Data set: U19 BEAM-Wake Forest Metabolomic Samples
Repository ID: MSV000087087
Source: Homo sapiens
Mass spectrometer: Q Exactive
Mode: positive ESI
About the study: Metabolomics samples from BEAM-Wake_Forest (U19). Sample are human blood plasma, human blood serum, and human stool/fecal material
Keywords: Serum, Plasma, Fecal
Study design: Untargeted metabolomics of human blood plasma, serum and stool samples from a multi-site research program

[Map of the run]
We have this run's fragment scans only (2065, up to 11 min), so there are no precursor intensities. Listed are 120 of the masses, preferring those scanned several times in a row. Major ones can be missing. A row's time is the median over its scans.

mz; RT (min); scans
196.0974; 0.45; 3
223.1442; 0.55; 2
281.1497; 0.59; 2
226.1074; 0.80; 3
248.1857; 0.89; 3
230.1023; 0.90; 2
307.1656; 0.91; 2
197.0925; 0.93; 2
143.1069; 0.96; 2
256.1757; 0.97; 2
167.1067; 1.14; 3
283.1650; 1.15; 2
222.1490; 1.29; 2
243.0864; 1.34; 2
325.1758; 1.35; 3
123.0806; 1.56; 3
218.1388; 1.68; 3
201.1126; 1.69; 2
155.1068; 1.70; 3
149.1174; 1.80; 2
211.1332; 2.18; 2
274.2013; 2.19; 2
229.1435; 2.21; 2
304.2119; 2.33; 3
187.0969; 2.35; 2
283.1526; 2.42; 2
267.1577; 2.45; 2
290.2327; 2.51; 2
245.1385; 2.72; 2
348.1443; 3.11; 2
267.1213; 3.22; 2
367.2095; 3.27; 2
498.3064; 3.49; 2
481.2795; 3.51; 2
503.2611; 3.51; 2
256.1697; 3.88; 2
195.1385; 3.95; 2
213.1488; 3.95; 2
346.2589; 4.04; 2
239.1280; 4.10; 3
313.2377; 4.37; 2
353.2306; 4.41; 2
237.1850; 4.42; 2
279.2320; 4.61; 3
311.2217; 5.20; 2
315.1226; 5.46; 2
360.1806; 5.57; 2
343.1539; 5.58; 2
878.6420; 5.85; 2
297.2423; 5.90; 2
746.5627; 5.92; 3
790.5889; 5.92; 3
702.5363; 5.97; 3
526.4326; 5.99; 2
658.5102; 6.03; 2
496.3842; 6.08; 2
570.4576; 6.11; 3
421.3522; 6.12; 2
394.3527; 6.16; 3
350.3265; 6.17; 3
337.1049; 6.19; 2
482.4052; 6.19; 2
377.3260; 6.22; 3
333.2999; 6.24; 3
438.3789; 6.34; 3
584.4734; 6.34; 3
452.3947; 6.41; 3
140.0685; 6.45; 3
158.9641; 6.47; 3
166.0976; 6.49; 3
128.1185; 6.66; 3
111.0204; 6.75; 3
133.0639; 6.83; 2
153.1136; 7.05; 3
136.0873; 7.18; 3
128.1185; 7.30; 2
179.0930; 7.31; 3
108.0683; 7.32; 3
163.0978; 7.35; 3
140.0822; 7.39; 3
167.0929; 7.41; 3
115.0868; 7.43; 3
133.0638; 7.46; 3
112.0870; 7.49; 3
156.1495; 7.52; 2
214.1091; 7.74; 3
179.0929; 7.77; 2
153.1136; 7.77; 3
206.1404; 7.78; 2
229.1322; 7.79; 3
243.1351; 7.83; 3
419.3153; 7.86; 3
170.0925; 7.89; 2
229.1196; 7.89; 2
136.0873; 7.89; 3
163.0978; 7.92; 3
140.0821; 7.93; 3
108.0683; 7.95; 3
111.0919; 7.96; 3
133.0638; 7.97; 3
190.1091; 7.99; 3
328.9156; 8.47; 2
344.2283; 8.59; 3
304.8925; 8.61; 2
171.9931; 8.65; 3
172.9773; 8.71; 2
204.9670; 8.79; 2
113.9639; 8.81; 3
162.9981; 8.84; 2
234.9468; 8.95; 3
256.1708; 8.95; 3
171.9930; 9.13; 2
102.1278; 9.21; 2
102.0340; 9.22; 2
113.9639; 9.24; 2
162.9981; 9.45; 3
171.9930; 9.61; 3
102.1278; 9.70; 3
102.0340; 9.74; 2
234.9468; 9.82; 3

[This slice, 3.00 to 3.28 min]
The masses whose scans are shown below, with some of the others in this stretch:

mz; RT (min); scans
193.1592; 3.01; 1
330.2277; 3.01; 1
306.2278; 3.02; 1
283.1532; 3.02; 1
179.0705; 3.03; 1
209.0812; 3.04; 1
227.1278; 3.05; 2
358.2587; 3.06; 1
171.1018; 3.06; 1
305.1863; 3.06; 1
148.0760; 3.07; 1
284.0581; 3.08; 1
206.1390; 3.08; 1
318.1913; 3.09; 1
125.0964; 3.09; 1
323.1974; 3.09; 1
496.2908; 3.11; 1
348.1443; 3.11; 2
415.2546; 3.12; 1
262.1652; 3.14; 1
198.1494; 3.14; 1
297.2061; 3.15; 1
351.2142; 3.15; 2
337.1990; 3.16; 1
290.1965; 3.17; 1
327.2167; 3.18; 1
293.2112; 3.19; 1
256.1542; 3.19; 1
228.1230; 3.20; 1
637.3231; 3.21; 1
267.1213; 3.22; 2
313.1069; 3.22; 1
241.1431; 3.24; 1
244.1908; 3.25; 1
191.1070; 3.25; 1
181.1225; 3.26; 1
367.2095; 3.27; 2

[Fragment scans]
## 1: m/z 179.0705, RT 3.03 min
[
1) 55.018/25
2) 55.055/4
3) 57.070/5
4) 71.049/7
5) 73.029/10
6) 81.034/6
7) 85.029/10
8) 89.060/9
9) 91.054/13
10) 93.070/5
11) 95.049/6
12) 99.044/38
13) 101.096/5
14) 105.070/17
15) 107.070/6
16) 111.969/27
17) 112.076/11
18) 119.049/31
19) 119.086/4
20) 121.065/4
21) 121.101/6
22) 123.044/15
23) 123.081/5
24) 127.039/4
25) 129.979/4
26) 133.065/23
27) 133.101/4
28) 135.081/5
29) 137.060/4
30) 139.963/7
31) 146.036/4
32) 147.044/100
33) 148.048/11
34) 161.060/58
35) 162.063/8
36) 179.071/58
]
[M+H]+ of C10H10O3; probably Coniferyl aldehyde, COc1cc(C=CC=O)ccc1O or a near isomer. Likely class: Phenols.
Structure candidates for C10H10O3 [M+H]+, most likely first: 0.46 Coniferyl aldehyde, COc1cc(C=CC=O)ccc1O | 0.07 3-(3-hydroxy-4-methoxyphenyl)prop-2-enal, COc1ccc(C=CC=O)cc1O | 0.04 3-(2-hydroxy-3-methoxyphenyl)prop-2-enal, COc1cccc(C=CC=O)c1O | 0.43 other
Fragment ions: 179.071: C10H11O3+ (precursor) | 161.060: C10H9O2+ (loss of H2O) | 147.044: C9H7O2+ (loss of CH4O) | 137.060: C8H9O2+ (loss of C2H2O) | 135.081: C9H11O+ (loss of CO2) | 133.065: C9H9O+ (loss of CH2O2) | 123.081: C8H11O+ (loss of C2O2) | 123.044: C7H7O2+ (loss of C3H4O) | 119.049: C8H7O+ (loss of C2H4O2) | 105.070: C8H9+ (loss of C2H2O3) | 99.044: C5H7O2+ (loss of C5H4O) | 95.049: C6H7O+ (loss of C4H4O2) | 93.070: C7H9+ (loss of C3H2O3) | 91.054: C7H7+ (loss of C3H4O3) | 85.029: C4H5O2+ (loss of C6H6O) | 81.034: C5H5O+ (loss of C5H6O2) | 73.029: C3H5O2+ | 71.049: C4H7O+ | 55.018: C3H3O+

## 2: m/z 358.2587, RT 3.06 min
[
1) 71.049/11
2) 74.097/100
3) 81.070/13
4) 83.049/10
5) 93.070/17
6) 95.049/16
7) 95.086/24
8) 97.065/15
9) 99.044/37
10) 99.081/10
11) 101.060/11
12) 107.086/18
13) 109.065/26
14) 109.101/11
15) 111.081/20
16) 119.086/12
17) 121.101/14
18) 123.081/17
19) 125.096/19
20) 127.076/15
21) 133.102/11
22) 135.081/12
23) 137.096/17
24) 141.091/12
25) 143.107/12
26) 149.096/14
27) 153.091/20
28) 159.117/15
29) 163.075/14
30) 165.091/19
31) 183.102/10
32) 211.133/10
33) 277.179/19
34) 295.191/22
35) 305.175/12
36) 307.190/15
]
Tentative composition C19H36NO5+.
Fragment ions: 295.191: C17H27O4+ | 211.133: C12H19O3+ | 183.102: C10H15O3+ | 165.091: C10H13O2+ | 163.075: C10H11O2+ | 159.117: C12H15+ | 153.091: C9H13O2+ | 149.096: C10H13O+ | 143.107: C8H15O2+ | 141.091: C8H13O2+ | 137.096: C9H13O+ | 135.081: C9H11O+ | 133.102: C10H13+ | 127.076: C7H11O2+ | 125.096: C8H13O+ | 123.081: C8H11O+ | 121.101: C9H13+ | 119.086: C9H11+ | 111.081: C7H11O+ | 109.101: C8H13+ | 109.065: C7H9O+ | 107.086: C8H11+ | 101.060: C5H9O2+ | 99.081: C6H11O+ | 99.044: C5H7O2+ | 97.065: C6H9O+ | 95.086: C7H11+ | 95.049: C6H7O+ | 93.070: C7H9+ | 83.049: C5H7O+ | 81.070: C6H9+ | 71.049: C4H7O+

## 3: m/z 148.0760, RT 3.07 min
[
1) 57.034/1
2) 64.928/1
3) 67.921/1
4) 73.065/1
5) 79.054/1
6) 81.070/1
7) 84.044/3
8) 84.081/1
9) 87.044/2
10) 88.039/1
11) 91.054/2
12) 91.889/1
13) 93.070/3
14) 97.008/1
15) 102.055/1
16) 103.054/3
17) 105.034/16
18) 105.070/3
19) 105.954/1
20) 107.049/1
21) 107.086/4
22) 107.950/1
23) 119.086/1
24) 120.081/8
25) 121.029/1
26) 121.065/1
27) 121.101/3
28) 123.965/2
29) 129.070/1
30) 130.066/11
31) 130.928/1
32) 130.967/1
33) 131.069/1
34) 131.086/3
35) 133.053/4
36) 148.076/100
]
Ion C9H10NO+, likely [M+H]+ of C9H9NO; structure open.
Structure candidates for C9H9NO [M+H]+, most likely first: 0.12 3-methyl-2-oxindole, CC1C(O)=Nc2ccccc21 | 0.88 other
Fragment ions: 148.076: C9H10NO+ (precursor) | 133.053: C8H7NO+• | 130.066: C9H8N+ (loss of H2O) | 121.065: C8H9O+ (loss of HCN) | 120.081: C8H10N+ (loss of CO) | 107.049: C7H7O+ (loss of C2H3N) | 105.070: C8H9+ (loss of HNCO) | 105.034: C7H5O+ (loss of C2H5N) | 103.054: C8H7+ (loss of CH3NO) | 93.070: C7H9+ (loss of C2HNO) | 91.054: C7H7+ (loss of C2H3NO) | 84.044: C4H6NO+ (loss of C5H4) | 81.070: C6H9+ (loss of C3HNO) | 79.054: C6H7+ (loss of C3H3NO) | 57.034: C3H5O+ (loss of C6H5N)

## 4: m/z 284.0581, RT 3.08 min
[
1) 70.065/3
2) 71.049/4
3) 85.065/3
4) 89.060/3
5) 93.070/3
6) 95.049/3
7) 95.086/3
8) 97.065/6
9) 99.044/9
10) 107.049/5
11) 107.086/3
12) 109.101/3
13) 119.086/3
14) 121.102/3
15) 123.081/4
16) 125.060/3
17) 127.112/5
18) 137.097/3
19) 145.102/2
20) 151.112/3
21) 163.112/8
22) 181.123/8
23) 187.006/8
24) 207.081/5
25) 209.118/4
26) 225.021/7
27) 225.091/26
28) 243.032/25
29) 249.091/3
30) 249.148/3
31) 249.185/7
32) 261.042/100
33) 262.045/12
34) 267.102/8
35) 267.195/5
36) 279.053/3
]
Fragments with one fitting formula: 107.049 C7H7O+, 99.044 C5H7O2+, 97.065 C6H9O+. Formula: undetermined. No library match.

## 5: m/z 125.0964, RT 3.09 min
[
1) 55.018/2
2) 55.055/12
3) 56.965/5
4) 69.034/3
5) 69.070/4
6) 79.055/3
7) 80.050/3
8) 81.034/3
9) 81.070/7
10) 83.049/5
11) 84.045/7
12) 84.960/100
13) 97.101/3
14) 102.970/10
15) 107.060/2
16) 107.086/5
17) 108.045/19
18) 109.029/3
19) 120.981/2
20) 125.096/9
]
Ion C8H13O+, likely [M+H]+ of C8H12O; structure open. Some main peaks are unassigned, so the spectrum may be mixed.

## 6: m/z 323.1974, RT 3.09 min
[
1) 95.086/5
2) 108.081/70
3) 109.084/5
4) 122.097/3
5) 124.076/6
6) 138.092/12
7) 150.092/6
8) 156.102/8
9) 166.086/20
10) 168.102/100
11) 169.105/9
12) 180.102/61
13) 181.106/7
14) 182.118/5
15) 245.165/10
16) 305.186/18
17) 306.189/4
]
Tentative composition C17H27N2O4+.
Fragment ions: 305.186: C17H25N2O3+ (loss of H2O) | 245.165: C15H21N2O+ (loss of C2H6O3) | 182.118: C10H16NO2+ | 180.102: C10H14NO2+ | 168.102: C9H14NO2+ | 166.086: C9H12NO2+ | 156.102: C8H14NO2+ | 150.092: C9H12NO+ | 138.092: C8H12NO+ | 124.076: C7H10NO+ | 108.081: C7H10N+ | 95.086: C7H11+

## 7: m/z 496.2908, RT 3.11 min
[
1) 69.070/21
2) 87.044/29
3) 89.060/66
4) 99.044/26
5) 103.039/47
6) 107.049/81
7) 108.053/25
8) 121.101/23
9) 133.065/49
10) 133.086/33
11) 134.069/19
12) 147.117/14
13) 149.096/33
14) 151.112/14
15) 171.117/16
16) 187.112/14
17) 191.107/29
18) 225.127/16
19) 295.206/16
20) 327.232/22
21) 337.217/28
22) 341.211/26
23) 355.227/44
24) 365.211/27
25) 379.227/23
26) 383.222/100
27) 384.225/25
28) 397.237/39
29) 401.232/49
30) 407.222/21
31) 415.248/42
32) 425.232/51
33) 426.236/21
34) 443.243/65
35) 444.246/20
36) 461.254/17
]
Tentative composition C26H42NO8+.
Fragment ions: 461.254: C26H37O7+ (loss of H2O + NH3) | 443.243: C26H35O6+ (loss of 2 H2O + NH3) | 425.232: C26H33O5+ | 415.248: C25H35O5+ | 407.222: C26H31O4+ | 401.232: C24H33O5+ | 397.237: C25H33O4+ | 383.222: C24H31O4+ | 379.227: C25H31O3+ | 365.211: C24H29O3+ | 355.227: C23H31O3+ | 337.217: C23H29O2+ | 327.232: C22H31O2+ | 225.127: C16H17O+ | 191.107: C12H15O2+ | 187.112: C13H15O+ | 171.117: C13H15+ | 151.112: C10H15O+ | 149.096: C10H13O+ | 147.117: C11H15+ | 133.086: C6H13O3+ | 133.065: C9H9O+ | 121.101: C9H13+ | 107.049: C7H7O+ | 103.039: C4H7O3+ | 99.044: C5H7O2+ | 89.060: C4H9O2+ | 87.044: C4H7O2+ | 69.070: C5H9+

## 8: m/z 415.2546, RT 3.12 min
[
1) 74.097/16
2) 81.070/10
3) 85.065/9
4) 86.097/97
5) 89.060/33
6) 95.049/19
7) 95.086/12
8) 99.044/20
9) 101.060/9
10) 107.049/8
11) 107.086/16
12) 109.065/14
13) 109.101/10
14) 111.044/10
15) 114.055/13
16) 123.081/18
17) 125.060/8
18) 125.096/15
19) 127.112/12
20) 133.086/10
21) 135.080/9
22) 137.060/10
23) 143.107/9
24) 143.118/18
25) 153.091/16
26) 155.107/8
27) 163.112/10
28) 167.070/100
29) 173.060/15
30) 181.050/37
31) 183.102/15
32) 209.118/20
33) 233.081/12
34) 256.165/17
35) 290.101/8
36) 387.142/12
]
Fragments with one fitting formula: 167.070 C9H11O3+, 163.112 C11H15O+, 155.107 C9H15O2+, 153.091 C9H13O2+, 143.118 C7H15N2O+, 143.107 C8H15O2+, 137.060 C8H9O2+, 135.080 C9H11O+, 133.086 C6H13O3+, 127.112 C8H15O+, 125.096 C8H13O+, 125.060 C7H9O2+, 123.081 C8H11O+, 114.055 C5H8NO2+, 111.044 C6H7O2+, 109.101 C8H13+, 109.065 C7H9O+, 107.086 C8H11+, 107.049 C7H7O+, 101.060 C5H9O2+, 99.044 C5H7O2+, 95.086 C7H11+, 95.049 C6H7O+, 89.060 C4H9O2+, 86.097 C5H12N+, 85.065 C5H9O+, 81.070 C6H9+, 74.097 C4H12N+. Formula: undetermined. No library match.

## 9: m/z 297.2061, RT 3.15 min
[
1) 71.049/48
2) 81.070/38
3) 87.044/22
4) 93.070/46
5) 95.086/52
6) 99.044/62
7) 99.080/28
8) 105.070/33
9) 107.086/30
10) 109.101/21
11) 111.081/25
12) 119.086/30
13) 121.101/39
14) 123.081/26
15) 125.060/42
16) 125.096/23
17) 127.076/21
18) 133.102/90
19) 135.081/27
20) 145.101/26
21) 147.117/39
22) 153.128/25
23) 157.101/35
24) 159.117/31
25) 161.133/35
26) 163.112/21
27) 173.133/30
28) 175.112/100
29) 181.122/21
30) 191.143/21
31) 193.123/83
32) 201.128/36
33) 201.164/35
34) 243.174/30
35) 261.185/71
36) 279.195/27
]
Ion C17H29O4+, likely [M+H]+ of C17H28O4; structure open.
Structure candidates for C17H28O4 [M+H]+, most likely first: 0.11 Albocycline K3, CC1=CC=CC(C)(O)CCC(=O)OC(C)C(C)CCC1O | 0.07 2,3-dihydrocineromycin B, CC1=CCCC(C)C(C)OC(=O)CCC(C)(O)C=CC1O | 0.82 other
Fragment ions: 279.195: C17H27O3+ (loss of H2O) | 261.185: C17H25O2+ (loss of 2 H2O) | 243.174: C17H23O+ (loss of 3 H2O) | 201.164: C15H21+ | 201.128: C14H17O+ | 193.123: C12H17O2+ | 191.143: C13H19O+ | 181.122: C11H17O2+ | 163.112: C11H15O+ | 161.133: C12H17+ | 159.117: C12H15+ | 157.101: C12H13+ | 153.128: C10H17O+ | 147.117: C11H15+ | 145.101: C11H13+ | 135.081: C9H11O+ | 133.102: C10H13+ | 127.076: C7H11O2+ | 125.096: C8H13O+ | 125.060: C7H9O2+ | 123.081: C8H11O+ | 121.101: C9H13+ | 119.086: C9H11+ | 111.081: C7H11O+ | 109.101: C8H13+ | 107.086: C8H11+ | 105.070: C8H9+ | 99.080: C6H11O+ | 99.044: C5H7O2+ | 95.086: C7H11+ | 93.070: C7H9+ | 87.044: C4H7O2+ | 81.070: C6H9+ | 71.049: C4H7O+

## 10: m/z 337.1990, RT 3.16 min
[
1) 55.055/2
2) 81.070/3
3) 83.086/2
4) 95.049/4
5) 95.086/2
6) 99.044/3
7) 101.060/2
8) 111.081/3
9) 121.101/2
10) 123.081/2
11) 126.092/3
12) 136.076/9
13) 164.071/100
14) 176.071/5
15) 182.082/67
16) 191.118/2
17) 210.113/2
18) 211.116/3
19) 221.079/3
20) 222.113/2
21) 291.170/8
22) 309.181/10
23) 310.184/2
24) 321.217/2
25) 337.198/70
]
Tentative composition C17H30NaO5+. Another ion of the same compound would help confirm this. Some main peaks are unassigned, so the spectrum may be mixed.

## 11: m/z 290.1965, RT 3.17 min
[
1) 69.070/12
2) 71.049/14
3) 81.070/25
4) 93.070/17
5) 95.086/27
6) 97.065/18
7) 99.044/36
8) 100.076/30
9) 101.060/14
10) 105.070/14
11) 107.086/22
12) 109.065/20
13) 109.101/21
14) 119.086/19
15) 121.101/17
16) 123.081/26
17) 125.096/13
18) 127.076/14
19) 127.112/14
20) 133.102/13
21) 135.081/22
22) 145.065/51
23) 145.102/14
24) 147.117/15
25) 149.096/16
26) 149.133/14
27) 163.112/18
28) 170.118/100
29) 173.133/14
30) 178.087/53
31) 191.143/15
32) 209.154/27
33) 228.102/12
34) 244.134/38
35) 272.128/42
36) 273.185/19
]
Tentative composition C14H28NO5+.
Fragment ions: 209.154: C13H21O2+ | 191.143: C13H19O+ | 173.133: C13H17+ | 170.118: C9H16NO2+ | 163.112: C11H15O+ | 149.133: C11H17+ | 149.096: C10H13O+ | 147.117: C11H15+ | 145.102: C11H13+ | 145.065: C10H9O+ | 135.081: C9H11O+ | 133.102: C10H13+ | 127.112: C8H15O+ | 127.076: C7H11O2+ | 125.096: C8H13O+ | 123.081: C8H11O+ | 121.101: C9H13+ | 119.086: C9H11+ | 109.101: C8H13+ | 109.065: C7H9O+ | 107.086: C8H11+ | 105.070: C8H9+ | 101.060: C5H9O2+ | 99.044: C5H7O2+ | 97.065: C6H9O+ | 95.086: C7H11+ | 93.070: C7H9+ | 81.070: C6H9+ | 71.049: C4H7O+ | 69.070: C5H9+

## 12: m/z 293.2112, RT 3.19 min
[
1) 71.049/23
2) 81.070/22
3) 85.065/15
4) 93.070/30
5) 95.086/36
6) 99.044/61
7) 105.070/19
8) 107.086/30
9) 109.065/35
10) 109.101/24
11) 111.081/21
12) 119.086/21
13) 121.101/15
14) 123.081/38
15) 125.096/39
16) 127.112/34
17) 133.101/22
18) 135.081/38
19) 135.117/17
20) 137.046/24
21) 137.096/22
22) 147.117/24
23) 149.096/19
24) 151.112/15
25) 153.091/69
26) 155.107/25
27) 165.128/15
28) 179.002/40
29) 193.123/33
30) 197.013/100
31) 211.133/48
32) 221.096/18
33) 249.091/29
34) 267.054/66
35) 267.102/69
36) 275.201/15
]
Tentative composition C18H29O3+.
Fragment ions: 275.201: C18H27O2+ (loss of H2O) | 211.133: C12H19O3+ (loss of C6H10) | 193.123: C12H17O2+ | 165.128: C11H17O+ | 155.107: C9H15O2+ | 153.091: C9H13O2+ | 151.112: C10H15O+ | 149.096: C10H13O+ | 147.117: C11H15+ | 137.096: C9H13O+ | 135.117: C10H15+ | 135.081: C9H11O+ | 133.101: C10H13+ | 127.112: C8H15O+ | 125.096: C8H13O+ | 123.081: C8H11O+ | 121.101: C9H13+ | 119.086: C9H11+ | 111.081: C7H11O+ | 109.101: C8H13+ | 109.065: C7H9O+ | 107.086: C8H11+ | 105.070: C8H9+ | 99.044: C5H7O2+ | 95.086: C7H11+ | 93.070: C7H9+ | 85.065: C5H9O+ | 81.070: C6H9+ | 71.049: C4H7O+

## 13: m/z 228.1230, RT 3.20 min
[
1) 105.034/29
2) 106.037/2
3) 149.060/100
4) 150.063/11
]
Likely 2-(2-Hydroxyethoxy)ethyl benzoate, O=C(OCCOCCO)c1ccccc1 (C11H14O4, [M+NH4]+). Likely class: Benzene and substituted derivatives.
Structure candidates for C11H14O4 [M+NH4]+, most likely first: 0.82 2-(2-Hydroxyethoxy)ethyl benzoate, O=C(OCCOCCO)c1ccccc1 | 0.18 other
Fragment ions: 149.060: C9H9O2+ | 105.034: C7H5O+ benzoyl

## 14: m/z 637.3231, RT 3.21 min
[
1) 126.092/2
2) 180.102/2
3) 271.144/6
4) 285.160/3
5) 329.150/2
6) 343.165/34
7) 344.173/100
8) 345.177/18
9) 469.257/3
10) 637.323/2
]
Ion C34H45N4O8+, likely [2M+H]+ of C17H22N2O4; structure open. Another ion of the same compound would help confirm this.
Fragment ions: 637.323: C34H45N4O8+ (precursor) | 344.173: C19H24N2O4+• | 343.165: C19H23N2O4+ | 271.144: C16H19N2O2+

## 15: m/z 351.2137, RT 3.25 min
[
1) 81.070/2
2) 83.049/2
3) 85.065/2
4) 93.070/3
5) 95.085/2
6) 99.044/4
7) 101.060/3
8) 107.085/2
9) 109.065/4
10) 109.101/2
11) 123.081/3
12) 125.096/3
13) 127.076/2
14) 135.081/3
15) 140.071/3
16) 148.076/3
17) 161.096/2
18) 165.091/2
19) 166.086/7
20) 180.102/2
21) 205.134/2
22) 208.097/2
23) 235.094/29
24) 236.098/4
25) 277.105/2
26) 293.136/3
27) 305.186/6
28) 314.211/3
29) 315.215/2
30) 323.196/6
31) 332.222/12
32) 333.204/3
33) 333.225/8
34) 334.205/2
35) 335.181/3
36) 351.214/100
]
Ion C18H32NaO5+, likely [M+Na]+ of C18H32O5; structure open. Another ion of the same compound would help confirm this.
Fragment ions: 351.214: C18H32NaO5+ (precursor) | 333.204: C18H30NaO4+ (loss of H2O) | 293.136: C14H22NaO5+ (loss of C4H10) | 235.094: C11H16NaO4+ | 165.091: C10H13O2+ | 161.096: C11H13O+ | 135.081: C9H11O+ | 127.076: C7H11O2+ | 125.096: C8H13O+ | 123.081: C8H11O+ | 109.101: C8H13+ | 109.065: C7H9O+ | 107.085: C8H11+ | 101.060: C5H9O2+ | 99.044: C5H7O2+ | 95.085: C7H11+ | 93.070: C7H9+ | 85.065: C5H9O+ | 83.049: C5H7O+ | 81.070: C6H9+

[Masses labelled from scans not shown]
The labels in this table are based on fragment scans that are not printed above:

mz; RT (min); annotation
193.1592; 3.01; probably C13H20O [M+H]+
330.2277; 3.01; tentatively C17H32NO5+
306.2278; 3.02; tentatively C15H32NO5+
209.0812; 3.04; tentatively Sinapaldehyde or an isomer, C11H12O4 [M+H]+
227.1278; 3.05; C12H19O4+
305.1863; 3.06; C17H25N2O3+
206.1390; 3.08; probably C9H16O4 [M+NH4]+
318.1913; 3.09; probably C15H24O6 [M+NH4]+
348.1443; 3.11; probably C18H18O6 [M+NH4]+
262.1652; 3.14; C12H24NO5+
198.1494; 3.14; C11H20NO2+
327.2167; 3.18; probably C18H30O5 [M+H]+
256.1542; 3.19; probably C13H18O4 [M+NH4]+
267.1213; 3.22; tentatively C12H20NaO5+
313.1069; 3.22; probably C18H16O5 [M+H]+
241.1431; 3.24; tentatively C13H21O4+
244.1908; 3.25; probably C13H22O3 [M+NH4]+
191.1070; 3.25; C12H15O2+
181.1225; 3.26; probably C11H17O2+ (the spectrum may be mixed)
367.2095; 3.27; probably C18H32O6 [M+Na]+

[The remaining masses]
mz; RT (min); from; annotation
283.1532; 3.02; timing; probably [M+H-H2O]+ of the molecule that gives 318.1913 (C15H24O6)
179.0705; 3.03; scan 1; likely Coniferyl aldehyde or an isomer, C10H10O3 [M+H]+
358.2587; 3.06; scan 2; tentatively C19H36NO5+
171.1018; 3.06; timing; probably [M+H-H2O]+ of the molecule that gives 206.1390 (C9H16O4)
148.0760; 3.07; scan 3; probably C9H9NO [M+H]+
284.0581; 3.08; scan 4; unassigned
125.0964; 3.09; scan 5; probably C8H12O [M+H]+ (the spectrum may be mixed)
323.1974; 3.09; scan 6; tentatively C17H27N2O4+
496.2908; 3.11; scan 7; tentatively C26H42NO8+
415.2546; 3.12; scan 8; unassigned
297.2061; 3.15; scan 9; probably C17H28O4 [M+H]+
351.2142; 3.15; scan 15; probably C18H32O5 [M+Na]+
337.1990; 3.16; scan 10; tentatively C17H30NaO5+ (the spectrum may be mixed)
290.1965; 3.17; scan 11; tentatively C14H28NO5+
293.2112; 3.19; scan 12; tentatively C18H29O3+
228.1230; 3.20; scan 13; likely 2-(2-Hydroxyethoxy)ethyl benzoate, C11H14O4 [M+NH4]+, usually a lab contaminant
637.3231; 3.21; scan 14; probably C17H22N2O4 [2M+H]+

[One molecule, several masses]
- At 3.08 min, 2 masses probably come from one molecule, C9H16O4: 206.1390 [M+NH4]+ and 171.1018 [M+H-H2O]+.
- At 3.09 min, 2 masses probably come from one molecule, C15H24O6: 318.1913 [M+NH4]+ and 283.1532 [M+H-H2O]+.